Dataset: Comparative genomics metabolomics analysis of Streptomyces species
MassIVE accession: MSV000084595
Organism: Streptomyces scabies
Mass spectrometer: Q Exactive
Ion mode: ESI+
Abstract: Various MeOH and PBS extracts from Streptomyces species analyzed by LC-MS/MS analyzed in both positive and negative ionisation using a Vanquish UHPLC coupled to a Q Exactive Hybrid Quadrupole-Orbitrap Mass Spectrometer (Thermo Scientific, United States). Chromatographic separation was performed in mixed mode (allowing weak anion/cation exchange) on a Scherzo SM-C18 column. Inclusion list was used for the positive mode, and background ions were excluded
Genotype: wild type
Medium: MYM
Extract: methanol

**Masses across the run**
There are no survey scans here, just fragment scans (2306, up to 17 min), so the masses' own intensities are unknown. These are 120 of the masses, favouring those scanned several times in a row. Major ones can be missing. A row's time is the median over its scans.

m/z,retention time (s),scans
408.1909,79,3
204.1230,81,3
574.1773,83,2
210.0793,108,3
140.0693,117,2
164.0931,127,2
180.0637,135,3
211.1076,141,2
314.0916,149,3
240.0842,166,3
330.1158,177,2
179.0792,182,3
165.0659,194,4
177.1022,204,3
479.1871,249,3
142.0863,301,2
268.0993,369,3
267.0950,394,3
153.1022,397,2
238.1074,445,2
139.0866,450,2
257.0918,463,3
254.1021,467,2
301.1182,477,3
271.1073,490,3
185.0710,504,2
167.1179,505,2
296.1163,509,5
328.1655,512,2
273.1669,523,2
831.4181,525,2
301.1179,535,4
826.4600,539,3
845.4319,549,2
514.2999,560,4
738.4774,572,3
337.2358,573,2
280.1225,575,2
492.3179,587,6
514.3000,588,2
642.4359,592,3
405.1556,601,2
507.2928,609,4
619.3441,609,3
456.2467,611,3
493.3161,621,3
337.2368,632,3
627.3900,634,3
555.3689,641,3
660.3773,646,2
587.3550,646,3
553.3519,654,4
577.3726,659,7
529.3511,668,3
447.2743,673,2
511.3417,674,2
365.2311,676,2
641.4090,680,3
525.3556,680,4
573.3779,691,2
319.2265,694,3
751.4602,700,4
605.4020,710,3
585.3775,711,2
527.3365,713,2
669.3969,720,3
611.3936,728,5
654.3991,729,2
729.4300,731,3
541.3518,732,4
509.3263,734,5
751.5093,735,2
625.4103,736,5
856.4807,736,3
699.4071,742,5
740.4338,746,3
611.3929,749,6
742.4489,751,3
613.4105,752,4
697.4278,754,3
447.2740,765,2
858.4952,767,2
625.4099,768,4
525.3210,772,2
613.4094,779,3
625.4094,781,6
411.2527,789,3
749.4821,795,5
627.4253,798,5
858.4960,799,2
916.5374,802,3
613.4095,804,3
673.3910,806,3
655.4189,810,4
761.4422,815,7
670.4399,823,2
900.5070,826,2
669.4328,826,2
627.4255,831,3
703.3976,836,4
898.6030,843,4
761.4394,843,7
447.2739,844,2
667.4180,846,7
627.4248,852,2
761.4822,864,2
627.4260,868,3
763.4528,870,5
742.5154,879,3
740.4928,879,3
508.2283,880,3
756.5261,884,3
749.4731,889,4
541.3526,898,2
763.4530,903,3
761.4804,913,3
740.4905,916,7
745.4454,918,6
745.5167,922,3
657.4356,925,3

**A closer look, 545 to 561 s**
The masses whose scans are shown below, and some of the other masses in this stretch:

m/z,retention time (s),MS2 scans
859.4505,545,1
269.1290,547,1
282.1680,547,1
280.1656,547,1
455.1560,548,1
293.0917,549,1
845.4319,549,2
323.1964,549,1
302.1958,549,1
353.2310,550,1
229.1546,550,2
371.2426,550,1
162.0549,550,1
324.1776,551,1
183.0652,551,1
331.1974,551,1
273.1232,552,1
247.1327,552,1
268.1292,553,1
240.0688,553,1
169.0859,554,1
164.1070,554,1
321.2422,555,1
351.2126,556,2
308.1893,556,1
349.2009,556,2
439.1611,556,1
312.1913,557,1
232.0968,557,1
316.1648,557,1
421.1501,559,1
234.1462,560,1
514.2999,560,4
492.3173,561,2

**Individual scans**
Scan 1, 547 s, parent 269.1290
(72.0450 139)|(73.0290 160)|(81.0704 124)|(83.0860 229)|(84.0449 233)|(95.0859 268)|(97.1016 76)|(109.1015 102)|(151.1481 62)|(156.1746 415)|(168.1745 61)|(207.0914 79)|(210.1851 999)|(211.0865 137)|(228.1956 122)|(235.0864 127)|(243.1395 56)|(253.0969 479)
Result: Fragments with one fitting formula: 151.1481 C11H19+, 109.1015 C8H13+, 97.1016 C7H13+, 95.0859 C7H11+, 84.0449 C4H6NO+, 83.0860 C6H11+, 81.0704 C6H9+. Formula: undetermined. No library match.

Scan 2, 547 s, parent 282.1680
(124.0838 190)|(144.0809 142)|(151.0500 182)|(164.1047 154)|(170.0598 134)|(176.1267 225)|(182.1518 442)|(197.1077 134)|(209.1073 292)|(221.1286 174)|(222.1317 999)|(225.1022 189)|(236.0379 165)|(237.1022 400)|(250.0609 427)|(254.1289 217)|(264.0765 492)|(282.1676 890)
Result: Formula: undetermined. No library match.

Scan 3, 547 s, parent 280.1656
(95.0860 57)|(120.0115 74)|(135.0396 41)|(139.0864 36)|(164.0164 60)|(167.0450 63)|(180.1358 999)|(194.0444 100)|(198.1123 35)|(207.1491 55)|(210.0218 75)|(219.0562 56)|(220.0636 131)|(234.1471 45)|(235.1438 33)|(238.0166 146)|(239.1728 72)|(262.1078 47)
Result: Fragments with one fitting formula: 167.0450 C7H7N2O3+, 95.0860 C7H11+. Formula: undetermined. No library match.

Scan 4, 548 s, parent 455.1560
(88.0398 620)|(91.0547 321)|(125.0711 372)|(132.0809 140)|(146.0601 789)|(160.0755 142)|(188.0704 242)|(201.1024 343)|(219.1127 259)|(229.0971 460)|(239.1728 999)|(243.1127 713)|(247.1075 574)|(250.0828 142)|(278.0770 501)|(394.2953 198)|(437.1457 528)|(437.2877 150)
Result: C22H23N4O7+; most likely C22H22N4O7 as [M+H]+. No structure assigned. (p = 0.78). Class: Carboxylic acids and derivatives.
Fragment ions:
88.0398 C3H6NO2+
91.0547 C7H7+
125.0711 C6H9N2O+
132.0809 C9H10N+
146.0601 C9H8NO+
160.0755 C10H10NO+
188.0704 C11H10NO2+
201.1024 C12H13N2O+
219.1127 C12H15N2O2+
229.0971 C13H13N2O2+
243.1127 C14H15N2O2+
247.1075 C13H15N2O3+
250.0828 C11H12N3O4+
278.0770 C12H12N3O5+
437.1457 C22H21N4O6+

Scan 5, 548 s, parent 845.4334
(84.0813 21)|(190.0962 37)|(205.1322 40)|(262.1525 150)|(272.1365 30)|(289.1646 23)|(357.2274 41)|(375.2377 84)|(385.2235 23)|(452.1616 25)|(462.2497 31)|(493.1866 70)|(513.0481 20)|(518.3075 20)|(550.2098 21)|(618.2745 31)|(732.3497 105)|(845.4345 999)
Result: Fragments with one fitting formula: 84.0813 C5H10N+. Formula: undetermined. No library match.

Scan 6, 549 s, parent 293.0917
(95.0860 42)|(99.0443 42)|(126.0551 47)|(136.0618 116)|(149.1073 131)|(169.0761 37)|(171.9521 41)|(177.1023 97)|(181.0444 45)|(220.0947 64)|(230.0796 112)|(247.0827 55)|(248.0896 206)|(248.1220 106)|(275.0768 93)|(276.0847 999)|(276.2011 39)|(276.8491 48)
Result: Fragments with one fitting formula: 149.1073 C9H13N2+, 136.0618 C5H6N5+. Formula: undetermined. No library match.

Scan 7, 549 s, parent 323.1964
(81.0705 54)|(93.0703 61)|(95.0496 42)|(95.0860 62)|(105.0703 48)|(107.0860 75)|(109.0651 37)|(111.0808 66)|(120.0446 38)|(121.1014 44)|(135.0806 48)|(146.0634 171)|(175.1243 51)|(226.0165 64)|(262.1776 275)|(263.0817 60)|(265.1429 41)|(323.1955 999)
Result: Fragments with one fitting formula: 135.0806 C9H11O+, 121.1014 C9H13+, 111.0808 C7H11O+, 109.0651 C7H9O+, 107.0860 C8H11+, 105.0703 C8H9+, 95.0860 C7H11+, 95.0496 C6H7O+, 93.0703 C7H9+, 81.0705 C6H9+. Formula: undetermined. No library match.

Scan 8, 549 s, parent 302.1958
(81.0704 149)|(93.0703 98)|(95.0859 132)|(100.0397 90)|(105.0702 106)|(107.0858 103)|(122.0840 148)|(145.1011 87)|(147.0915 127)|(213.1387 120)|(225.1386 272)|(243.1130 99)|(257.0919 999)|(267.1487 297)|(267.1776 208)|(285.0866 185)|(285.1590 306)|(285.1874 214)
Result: Ion formula probably C15H28NO5+. A better scan would help confirm this. Much of the strong signal is not assigned to this ion.

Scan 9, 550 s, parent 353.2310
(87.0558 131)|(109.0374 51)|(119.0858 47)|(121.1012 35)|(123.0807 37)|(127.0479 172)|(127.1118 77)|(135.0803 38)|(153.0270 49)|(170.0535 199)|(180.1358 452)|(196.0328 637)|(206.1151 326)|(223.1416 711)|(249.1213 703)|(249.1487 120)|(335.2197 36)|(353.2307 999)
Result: Ion formula probably C20H33O5+. A better scan would help confirm this.

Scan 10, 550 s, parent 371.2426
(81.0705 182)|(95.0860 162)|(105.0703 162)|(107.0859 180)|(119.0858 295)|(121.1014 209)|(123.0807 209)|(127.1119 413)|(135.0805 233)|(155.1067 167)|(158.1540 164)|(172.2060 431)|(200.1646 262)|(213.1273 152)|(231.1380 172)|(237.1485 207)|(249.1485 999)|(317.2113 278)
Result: Mass differences fit 3 H2O to 317.2113. Fragments with one fitting formula: 172.2060 C11H26N+, 158.1540 C9H20NO+, 155.1067 C9H15O2+, 135.0805 C9H11O+, 127.1119 C8H15O+, 123.0807 C8H11O+, 121.1014 C9H13+, 119.0858 C9H11+, 107.0859 C8H11+, 105.0703 C8H9+, 95.0860 C7H11+. Formula: undetermined. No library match.

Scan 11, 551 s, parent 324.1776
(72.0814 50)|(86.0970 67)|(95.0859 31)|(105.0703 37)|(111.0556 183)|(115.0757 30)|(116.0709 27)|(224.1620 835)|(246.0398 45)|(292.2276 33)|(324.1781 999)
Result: Fragments with one fitting formula: 111.0556 C5H7N2O+, 86.0970 C5H12N+. Tentative formulas, best first: C13H22N7O3+, score 0.46. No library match.

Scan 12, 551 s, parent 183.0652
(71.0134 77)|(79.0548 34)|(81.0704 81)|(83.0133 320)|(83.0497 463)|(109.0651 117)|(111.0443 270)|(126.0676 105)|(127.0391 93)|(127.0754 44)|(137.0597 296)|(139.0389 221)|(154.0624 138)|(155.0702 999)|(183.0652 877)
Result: C9H11O4+; most likely C9H10O4 as [M+H]+. No structure assigned. (p = 0.96).
Fragment ions:
71.0134 C3H3O2+
81.0704 C6H9+
83.0133 C4H3O2+
83.0497 C5H7O+
109.0651 C7H9O+
111.0443 C6H7O2+
127.0391 C6H7O3+
127.0754 C7H11O2+
137.0597 C8H9O2+
139.0389 C7H7O3+
154.0624 C8H10O3+•
155.0702 C8H11O3+
183.0652 C9H11O4+ precursor

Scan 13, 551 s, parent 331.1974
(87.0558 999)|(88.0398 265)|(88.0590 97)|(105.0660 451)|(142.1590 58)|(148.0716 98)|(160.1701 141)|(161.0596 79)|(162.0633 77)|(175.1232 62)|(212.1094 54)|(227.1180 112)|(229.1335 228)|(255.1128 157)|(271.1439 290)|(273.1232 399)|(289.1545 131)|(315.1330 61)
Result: Ion formula probably C14H27N4O5+. The call may need more than this one scan. (p = 0.55).
Fragment ions:
87.0558 C3H7N2O+
88.0398 C3H6NO2+
105.0660 C3H9N2O2+
142.1590 C9H20N+
148.0716 C4H10N3O3+
160.1701 C9H22NO+
161.0596 C10H9O2+
175.1232 C11H15N2+

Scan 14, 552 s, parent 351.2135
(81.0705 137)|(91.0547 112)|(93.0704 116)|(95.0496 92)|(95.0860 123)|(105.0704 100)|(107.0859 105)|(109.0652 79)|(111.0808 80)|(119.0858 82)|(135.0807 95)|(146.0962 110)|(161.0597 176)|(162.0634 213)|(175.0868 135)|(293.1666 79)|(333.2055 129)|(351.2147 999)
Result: Fragments with one fitting formula: 146.0962 C10H12N+, 135.0807 C9H11O+, 119.0858 C9H11+, 111.0808 C7H11O+, 109.0652 C7H9O+, 107.0859 C8H11+, 105.0704 C8H9+, 95.0860 C7H11+, 95.0496 C6H7O+, 93.0704 C7H9+, 91.0547 C7H7+, 81.0705 C6H9+. Formula: undetermined. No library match.

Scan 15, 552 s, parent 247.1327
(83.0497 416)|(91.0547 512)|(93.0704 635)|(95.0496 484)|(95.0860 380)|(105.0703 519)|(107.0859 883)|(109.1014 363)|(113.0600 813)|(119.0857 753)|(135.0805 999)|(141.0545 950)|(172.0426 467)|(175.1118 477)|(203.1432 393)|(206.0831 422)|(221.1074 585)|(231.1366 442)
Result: Mass differences fit CO2 to 203.1432. Tentative formulas, best first: C15H19O3+, score 0.81. If C15H19O3+: fragment formulas: 203.1432 C14H19O+, 175.1118 C12H15O+, 141.0545 C7H9O3+, 135.0805 C9H11O+, 119.0857 C9H11+, 113.0600 C6H9O2+, 109.1014 C8H13+, 107.0859 C8H11+, 105.0703 C8H9+, 95.0860 C7H11+, 95.0496 C6H7O+, 93.0704 C7H9+, 91.0547 C7H7+, 83.0497 C5H7O+. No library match. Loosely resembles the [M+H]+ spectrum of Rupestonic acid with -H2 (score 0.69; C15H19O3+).

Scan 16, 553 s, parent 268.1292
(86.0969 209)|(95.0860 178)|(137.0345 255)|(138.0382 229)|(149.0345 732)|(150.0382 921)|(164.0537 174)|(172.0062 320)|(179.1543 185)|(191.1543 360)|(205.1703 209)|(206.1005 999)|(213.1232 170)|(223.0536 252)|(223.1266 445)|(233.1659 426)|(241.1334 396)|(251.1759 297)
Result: Ion formula probably C12H18N3O4+. Another ion of the same compound would help confirm this. Much of the strong signal is not assigned to this ion.

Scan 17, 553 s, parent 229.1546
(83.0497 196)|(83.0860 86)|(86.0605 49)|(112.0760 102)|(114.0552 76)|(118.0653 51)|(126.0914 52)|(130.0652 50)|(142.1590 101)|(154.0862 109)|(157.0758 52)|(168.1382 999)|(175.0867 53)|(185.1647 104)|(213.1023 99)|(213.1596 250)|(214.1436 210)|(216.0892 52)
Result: Ion formula probably C11H21N2O3+. (p = 0.77).
Fragment ions:
83.0497 C5H7O+
83.0860 C6H11+
86.0605 C4H8NO+
112.0760 C6H10NO+
114.0552 C5H8NO2+
118.0653 C8H8N+
126.0914 C7H12NO+
130.0652 C9H8N+
142.1590 C9H20N+
154.0862 C8H12NO2+
168.1382 C10H18NO+
185.1647 C10H21N2O+

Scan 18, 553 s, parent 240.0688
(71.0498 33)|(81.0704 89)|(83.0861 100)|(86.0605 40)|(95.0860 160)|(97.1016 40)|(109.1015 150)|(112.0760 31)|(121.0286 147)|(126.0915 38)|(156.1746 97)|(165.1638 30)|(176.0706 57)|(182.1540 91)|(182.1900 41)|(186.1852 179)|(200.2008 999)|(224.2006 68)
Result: Ion formula probably C11H14NO3S+. A better scan would help confirm this. Much of the strong signal is not assigned to this ion.

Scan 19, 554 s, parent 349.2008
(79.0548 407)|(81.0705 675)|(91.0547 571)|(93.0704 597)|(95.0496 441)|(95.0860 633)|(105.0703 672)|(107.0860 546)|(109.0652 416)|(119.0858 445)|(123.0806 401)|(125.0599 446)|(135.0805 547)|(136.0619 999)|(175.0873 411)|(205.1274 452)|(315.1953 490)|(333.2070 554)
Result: C20H29O5+; most likely C20H28O5 as [M+H]+. No structure assigned. (p = 0.92).
Fragment ions:
79.0548 C6H7+
81.0705 C6H9+
91.0547 C7H7+
93.0704 C7H9+
95.0496 C6H7O+
95.0860 C7H11+
105.0703 C8H9+
107.0860 C8H11+
109.0652 C7H9O+
119.0858 C9H11+
123.0806 C8H11O+
125.0599 C7H9O2+
135.0805 C9H11O+

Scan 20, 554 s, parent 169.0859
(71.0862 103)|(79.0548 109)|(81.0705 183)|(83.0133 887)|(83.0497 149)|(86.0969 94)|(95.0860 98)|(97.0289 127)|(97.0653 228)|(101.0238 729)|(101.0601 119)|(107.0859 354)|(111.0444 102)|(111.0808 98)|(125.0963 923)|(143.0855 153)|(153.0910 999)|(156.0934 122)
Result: Ion formula C9H13O3+; adduct and structure open. (p = 0.99).
Fragment ions:
71.0862 C5H11+
79.0548 C6H7+
81.0705 C6H9+
83.0133 C4H3O2+
83.0497 C5H7O+
95.0860 C7H11+
97.0289 C5H5O2+
97.0653 C6H9O+
101.0238 C4H5O3+
101.0601 C5H9O2+
107.0859 C8H11+
111.0444 C6H7O2+
111.0808 C7H11O+
125.0963 C8H13O+

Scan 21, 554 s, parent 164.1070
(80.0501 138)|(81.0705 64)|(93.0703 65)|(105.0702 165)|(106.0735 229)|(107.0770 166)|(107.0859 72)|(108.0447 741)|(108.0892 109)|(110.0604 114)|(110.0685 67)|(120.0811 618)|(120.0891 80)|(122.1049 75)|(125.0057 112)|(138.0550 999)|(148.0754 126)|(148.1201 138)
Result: C10H14NO+; most likely C10H13NO as [M+H]+. No structure assigned. (p = 0.79).
Fragment ions:
80.0501 C5H6N+
81.0705 C6H9+
93.0703 C7H9+
105.0702 C8H9+
107.0859 C8H11+
108.0447 C6H6NO+
110.0604 C6H8NO+
120.0811 C8H10N+
148.0754 C9H10NO+

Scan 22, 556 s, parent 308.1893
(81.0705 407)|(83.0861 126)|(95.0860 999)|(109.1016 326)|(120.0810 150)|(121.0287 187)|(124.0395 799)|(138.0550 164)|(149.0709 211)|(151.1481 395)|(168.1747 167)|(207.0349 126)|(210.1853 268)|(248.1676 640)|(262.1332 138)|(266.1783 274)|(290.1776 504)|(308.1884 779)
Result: Mass differences fit C2H2O to 266.1783, C2H4O2 to 248.1676. Tentative formulas, best first: C14H30NO4S+, score 0.75. If right, neutral C14H29NO4S, [M+H]+. If C14H30NO4S+: fragment formulas: 266.1783 C12H28NO3S+, 248.1676 C12H26NO2S+, 210.1853 C13H24NO+, 168.1747 C11H22N+, 151.1481 C11H19+, 138.0550 C7H8NO2+, 124.0395 C6H6NO2+, 121.0287 C7H5O2+, 120.0810 C8H10N+, 109.1016 C8H13+, 95.0860 C7H11+, 83.0861 C6H11+, 81.0705 C6H9+. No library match.

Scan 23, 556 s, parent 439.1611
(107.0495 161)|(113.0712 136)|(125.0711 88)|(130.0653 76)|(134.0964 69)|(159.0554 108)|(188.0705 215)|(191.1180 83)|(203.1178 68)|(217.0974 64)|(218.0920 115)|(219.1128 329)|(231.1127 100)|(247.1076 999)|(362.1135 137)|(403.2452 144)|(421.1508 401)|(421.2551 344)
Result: [M+H]+ of C22H22N4O6; a weak lead is O-thaxtomin A, CN1C(=O)C(O)(Cc2ccccc2O)N(C)C(=O)C1Cc1c[nH]c2cccc([N+](=O)[O-])c12 or something close to it. (p = 0.51). Class: Carboxylic acids and derivatives.
Fragment ions:
107.0495 C7H7O+
113.0712 C5H9N2O+
125.0711 C6H9N2O+
130.0653 C9H8N+
134.0964 C9H12N+
159.0554 C9H7N2O+
188.0705 C11H10NO2+
191.1180 C11H15N2O+
203.1178 C12H15N2O+
217.0974 C12H13N2O2+
218.0920 C11H12N3O2+
219.1128 C12H15N2O2+
231.1127 C13H15N2O2+
247.1076 C13H15N2O3+
362.1135 C20H16N3O4+
421.1508 C22H21N4O5+

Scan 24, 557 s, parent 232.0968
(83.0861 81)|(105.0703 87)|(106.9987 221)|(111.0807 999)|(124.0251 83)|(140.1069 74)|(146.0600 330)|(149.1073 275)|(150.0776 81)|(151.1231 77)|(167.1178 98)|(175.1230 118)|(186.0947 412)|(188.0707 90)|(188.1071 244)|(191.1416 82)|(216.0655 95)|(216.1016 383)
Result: Ion formula probably C13H14NO3+. (p = 0.76).
Fragment ions:
105.0703 C8H9+
111.0807 C7H11O+
146.0600 C9H8NO+
188.0707 C11H10NO2+
188.1071 C12H14NO+
216.0655 C12H10NO3+

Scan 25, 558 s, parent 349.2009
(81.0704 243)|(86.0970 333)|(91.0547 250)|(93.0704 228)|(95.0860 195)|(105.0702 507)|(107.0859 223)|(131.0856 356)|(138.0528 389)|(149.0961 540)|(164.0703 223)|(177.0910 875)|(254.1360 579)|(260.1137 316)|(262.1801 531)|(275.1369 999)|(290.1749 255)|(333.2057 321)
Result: Fragments with one fitting formula: 149.0961 C10H13O+, 131.0856 C10H11+, 107.0859 C8H11+, 105.0702 C8H9+, 95.0860 C7H11+, 93.0704 C7H9+, 91.0547 C7H7+, 86.0970 C5H12N+, 81.0704 C6H9+. Formula: undetermined. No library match.

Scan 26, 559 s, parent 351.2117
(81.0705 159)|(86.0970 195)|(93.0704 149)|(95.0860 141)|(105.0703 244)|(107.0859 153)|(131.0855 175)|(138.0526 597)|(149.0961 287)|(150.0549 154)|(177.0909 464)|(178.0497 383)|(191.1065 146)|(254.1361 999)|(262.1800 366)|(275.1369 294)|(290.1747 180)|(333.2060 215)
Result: Fragments with one fitting formula: 150.0549 C8H8NO2+, 149.0961 C10H13O+, 131.0855 C10H11+, 107.0859 C8H11+, 105.0703 C8H9+, 95.0860 C7H11+, 93.0704 C7H9+, 86.0970 C5H12N+. Formula: undetermined. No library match.

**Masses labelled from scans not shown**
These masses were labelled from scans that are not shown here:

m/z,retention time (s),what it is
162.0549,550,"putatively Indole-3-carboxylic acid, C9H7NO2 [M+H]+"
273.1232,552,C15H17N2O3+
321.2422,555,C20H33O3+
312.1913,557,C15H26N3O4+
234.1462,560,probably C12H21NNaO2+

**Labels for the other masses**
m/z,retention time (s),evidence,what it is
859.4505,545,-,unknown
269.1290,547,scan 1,unknown
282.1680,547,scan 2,unknown
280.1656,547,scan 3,unknown
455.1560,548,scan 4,probably C22H22N4O7 [M+H]+
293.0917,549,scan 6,unknown
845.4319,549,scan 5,unknown
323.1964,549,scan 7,unknown
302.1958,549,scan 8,tentatively C15H28NO5+ (the spectrum may be mixed)
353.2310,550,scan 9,tentatively C20H33O5+
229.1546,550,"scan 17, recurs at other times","tentatively C11H21N2O3+ (perhaps background, or a peak's tail)"
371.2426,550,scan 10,unknown
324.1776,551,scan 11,unknown
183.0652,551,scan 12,probably C9H10O4 [M+H]+
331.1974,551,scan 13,tentatively C14H27N4O5+
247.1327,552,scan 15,unknown
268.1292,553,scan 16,tentatively C12H18N3O4+ (the spectrum may be mixed)
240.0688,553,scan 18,tentatively C11H14NO3S+ (the spectrum may be mixed)
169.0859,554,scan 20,C9H13O3+
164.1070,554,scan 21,probably C10H13NO [M+H]+
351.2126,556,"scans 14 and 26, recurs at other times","unknown (perhaps background, or a peak's tail)"
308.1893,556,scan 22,unknown
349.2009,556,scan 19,probably C20H28O5 [M+H]+
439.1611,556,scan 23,"tentatively O-thaxtomin A or an isomer, C22H22N4O6 [M+H]+"
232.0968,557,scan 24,tentatively C13H14NO3+
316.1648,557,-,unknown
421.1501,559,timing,probably [M+H-H2O]+ of the molecule that gives 439.1611 (tentatively O-thaxtomin A or an isomer)
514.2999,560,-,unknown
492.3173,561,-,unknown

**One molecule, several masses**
- At 556 s, 2 masses probably come from one molecule, tentatively O-thaxtomin A or an isomer (C22H22N4O6): 439.1611 [M+H]+ and 421.1501 [M+H-H2O]+.